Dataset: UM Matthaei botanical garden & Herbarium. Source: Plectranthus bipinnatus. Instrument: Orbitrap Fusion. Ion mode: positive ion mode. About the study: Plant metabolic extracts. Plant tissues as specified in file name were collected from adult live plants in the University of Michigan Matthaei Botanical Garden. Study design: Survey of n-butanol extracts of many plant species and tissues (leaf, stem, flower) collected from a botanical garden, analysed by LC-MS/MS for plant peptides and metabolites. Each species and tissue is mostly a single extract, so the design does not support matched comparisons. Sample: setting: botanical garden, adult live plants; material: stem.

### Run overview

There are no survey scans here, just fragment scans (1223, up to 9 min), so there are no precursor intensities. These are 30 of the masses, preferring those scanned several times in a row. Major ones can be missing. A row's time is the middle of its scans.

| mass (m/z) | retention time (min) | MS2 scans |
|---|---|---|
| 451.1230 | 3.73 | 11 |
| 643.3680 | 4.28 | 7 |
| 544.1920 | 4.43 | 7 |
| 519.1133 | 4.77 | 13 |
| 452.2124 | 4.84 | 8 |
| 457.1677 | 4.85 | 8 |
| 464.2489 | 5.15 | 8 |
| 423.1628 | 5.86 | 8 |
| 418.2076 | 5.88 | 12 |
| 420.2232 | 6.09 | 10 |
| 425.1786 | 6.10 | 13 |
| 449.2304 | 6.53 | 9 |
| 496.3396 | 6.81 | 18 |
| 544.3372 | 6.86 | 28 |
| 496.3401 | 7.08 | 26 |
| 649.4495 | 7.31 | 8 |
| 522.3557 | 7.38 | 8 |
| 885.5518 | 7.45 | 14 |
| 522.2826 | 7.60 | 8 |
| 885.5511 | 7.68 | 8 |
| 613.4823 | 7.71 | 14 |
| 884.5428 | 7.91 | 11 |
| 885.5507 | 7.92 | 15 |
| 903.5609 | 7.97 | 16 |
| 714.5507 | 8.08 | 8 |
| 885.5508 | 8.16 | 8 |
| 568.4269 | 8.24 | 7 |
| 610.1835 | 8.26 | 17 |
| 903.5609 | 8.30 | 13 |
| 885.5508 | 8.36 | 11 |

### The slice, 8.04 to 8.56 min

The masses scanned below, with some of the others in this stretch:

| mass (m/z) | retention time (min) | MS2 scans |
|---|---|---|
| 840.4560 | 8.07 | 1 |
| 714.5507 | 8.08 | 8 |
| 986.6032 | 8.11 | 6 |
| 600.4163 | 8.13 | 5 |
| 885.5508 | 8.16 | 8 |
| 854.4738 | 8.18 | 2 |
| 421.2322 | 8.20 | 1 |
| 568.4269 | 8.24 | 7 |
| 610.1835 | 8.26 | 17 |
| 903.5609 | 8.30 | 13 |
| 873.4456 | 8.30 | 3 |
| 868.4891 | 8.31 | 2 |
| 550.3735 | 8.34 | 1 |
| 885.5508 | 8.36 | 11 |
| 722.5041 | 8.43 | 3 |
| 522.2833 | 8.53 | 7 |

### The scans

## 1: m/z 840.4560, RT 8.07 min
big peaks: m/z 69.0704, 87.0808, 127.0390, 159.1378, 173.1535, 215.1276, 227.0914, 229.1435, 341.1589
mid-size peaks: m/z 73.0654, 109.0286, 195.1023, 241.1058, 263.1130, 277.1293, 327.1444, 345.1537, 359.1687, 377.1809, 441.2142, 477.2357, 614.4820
Low-mass fragments fit 173.1535 C10H21O2+, 159.1378 C9H19O2+, 127.0390 C6H7O3+, 109.0286 C6H5O2+, 87.0808 C5H11O+. Formula: undetermined. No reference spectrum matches.

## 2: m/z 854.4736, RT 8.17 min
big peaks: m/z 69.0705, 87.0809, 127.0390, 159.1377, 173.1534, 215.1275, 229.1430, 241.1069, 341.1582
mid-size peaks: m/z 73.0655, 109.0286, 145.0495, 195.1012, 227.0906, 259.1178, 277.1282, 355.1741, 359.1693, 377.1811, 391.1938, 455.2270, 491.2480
Ion C40H72NO18+, likely [M+NH4]+ of C40H68O18; structure open. (p = 0.71).
Assigned peaks:
  69.0705 C5H9+
  73.0655 C4H9O+
  87.0809 C5H11O+
  109.0286 C6H5O2+
  127.0390 C6H7O3+
  145.0495 C6H9O4+
  159.1377 C9H19O2+
  173.1534 C10H21O2+
  195.1012 C11H15O3+
  215.1275 C11H19O4+
  227.0906 C11H15O5+
  229.1430 C12H21O4+
  241.1069 C12H17O5+
  259.1178 C12H19O6+
  277.1282 C12H21O7+
  341.1582 C17H25O7+
  355.1741 C18H27O7+
  359.1693 C17H27O8+
  377.1811 C17H29O9+
  391.1938 C28H25NO+•
  455.2270 C23H35O9+
  491.2480 C23H39O11+

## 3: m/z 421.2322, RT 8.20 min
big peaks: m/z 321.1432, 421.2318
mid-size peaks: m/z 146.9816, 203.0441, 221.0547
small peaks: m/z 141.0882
Ion C18H39NaO7P+, likely [M+Na]+ of C18H39O7P; structure open. (p = 1.00). Class: Organic phosphoric acids and derivatives.
Assigned peaks:
  146.9816 C2H5NaO4P+
  203.0441 C6H13NaO4P+
  221.0547 C6H15NaO5P+
  321.1432 C12H27NaO6P+
  421.2318 C18H39NaO7P+ (precursor)
Candidates for C18H39O7P [M+Na]+, with the chance of each:
  Tri(butoxyethyl)phosphate, CCCCOCCOP(=O)(OCCOCCCC)OCCOCCCC (0.17)
  something else (0.83)

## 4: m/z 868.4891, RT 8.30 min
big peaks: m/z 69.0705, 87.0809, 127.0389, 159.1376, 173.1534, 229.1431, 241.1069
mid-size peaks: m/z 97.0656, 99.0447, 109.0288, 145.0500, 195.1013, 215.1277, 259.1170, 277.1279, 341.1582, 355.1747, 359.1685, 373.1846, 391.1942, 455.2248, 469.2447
Low-mass fragments fit 173.1534 C10H21O2+, 159.1376 C9H19O2+, 127.0389 C6H7O3+, 109.0288 C6H5O2+, 87.0809 C5H11O+. Formula: undetermined. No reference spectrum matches.

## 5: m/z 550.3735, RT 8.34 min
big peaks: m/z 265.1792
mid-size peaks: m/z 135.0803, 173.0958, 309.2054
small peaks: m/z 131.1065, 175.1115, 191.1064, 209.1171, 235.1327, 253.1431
Ion formula C31H52NO7+; adduct and structure open. (p = 1.00). Class: Benzene and substituted derivatives.
Assigned peaks:
  135.0803 C9H11O+
  173.0958 C12H13O+
  265.1792 C16H25O3+
  309.2054 C18H29O4+

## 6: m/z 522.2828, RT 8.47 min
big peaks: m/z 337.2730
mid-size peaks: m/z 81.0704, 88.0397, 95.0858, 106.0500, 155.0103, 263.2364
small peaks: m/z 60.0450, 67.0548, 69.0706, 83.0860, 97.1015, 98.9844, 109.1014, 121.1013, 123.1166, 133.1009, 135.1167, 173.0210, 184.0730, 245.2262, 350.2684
Tentatively the lipid LPS 18:2 (C24H44NO9P, [M+H]+). (p = 0.51).
Assigned peaks:
  81.0704 C6H9+
  88.0397 C3H6NO2+
  95.0858 C7H11+
  106.0500 C3H8NO3+
  155.0103 C3H8O5P+
  263.2364 C18H31O+
  337.2730 C21H37O3+
  350.2684 C21H36NO3+

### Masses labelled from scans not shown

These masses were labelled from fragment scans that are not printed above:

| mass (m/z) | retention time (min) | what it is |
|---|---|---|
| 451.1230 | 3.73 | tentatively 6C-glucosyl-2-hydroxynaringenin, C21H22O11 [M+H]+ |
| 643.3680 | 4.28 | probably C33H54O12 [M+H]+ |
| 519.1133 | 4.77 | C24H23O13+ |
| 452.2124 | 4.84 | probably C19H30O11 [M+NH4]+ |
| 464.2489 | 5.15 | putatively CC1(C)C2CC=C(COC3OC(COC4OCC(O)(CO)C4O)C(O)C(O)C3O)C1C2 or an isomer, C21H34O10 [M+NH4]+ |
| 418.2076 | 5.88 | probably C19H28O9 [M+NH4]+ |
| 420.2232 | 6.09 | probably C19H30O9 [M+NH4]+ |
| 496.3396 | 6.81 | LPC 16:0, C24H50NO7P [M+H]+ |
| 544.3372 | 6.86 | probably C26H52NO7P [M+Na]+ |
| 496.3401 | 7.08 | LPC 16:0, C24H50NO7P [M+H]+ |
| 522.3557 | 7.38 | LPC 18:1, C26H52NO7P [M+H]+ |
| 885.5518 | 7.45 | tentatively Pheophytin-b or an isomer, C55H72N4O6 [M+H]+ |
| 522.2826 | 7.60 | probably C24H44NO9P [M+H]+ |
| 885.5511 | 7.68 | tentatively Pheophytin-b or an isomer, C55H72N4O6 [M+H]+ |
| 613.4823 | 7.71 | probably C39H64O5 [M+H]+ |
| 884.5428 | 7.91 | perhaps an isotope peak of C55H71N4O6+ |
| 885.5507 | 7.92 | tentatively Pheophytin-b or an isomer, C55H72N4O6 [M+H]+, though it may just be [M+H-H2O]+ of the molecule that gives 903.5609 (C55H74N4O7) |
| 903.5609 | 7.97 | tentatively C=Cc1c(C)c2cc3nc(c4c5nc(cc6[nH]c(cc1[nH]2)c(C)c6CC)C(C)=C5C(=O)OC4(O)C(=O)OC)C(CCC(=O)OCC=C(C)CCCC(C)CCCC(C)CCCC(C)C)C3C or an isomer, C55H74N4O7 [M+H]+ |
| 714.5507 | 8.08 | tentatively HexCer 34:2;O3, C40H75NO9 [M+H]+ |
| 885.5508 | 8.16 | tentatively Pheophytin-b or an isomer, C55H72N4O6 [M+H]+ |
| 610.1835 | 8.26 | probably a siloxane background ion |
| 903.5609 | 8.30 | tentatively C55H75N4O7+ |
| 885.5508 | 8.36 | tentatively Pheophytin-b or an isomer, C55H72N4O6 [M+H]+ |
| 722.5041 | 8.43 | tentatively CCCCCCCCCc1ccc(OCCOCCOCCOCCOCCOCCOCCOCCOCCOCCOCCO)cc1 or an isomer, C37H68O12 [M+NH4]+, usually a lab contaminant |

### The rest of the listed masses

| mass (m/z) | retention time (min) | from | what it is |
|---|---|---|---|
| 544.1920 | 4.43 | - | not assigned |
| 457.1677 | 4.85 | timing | probably [M+Na]+ of the molecule that gives 452.2124 (C19H30O11) |
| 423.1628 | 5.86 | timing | probably [M+Na]+ of the molecule that gives 418.2076 (C19H28O9) |
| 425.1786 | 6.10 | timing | probably [M+Na]+ of the molecule that gives 420.2232 (C19H30O9) |
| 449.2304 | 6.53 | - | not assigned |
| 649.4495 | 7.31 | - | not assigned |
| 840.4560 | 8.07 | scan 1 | not assigned |
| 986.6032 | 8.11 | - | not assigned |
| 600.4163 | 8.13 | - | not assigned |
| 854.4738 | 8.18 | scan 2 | probably C40H68O18 [M+NH4]+ |
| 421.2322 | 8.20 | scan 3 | probably C18H39O7P [M+Na]+ |
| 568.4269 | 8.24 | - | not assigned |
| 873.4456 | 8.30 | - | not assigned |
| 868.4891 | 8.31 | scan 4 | not assigned |
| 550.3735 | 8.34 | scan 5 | C31H52NO7+ |
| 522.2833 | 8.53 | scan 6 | tentatively LPS 18:2, C24H44NO9P [M+H]+ |

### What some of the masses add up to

- At 4.84 min, 2 masses probably come from one molecule, C19H30O11: 452.2124 [M+NH4]+ and 457.1677 [M+Na]+.
- At 5.88 min, 2 masses probably come from one molecule, C19H28O9: 418.2076 [M+NH4]+ and 423.1628 [M+Na]+.
- At 6.09 min, 2 masses probably come from one molecule, C19H30O9: 420.2232 [M+NH4]+ and 425.1786 [M+Na]+.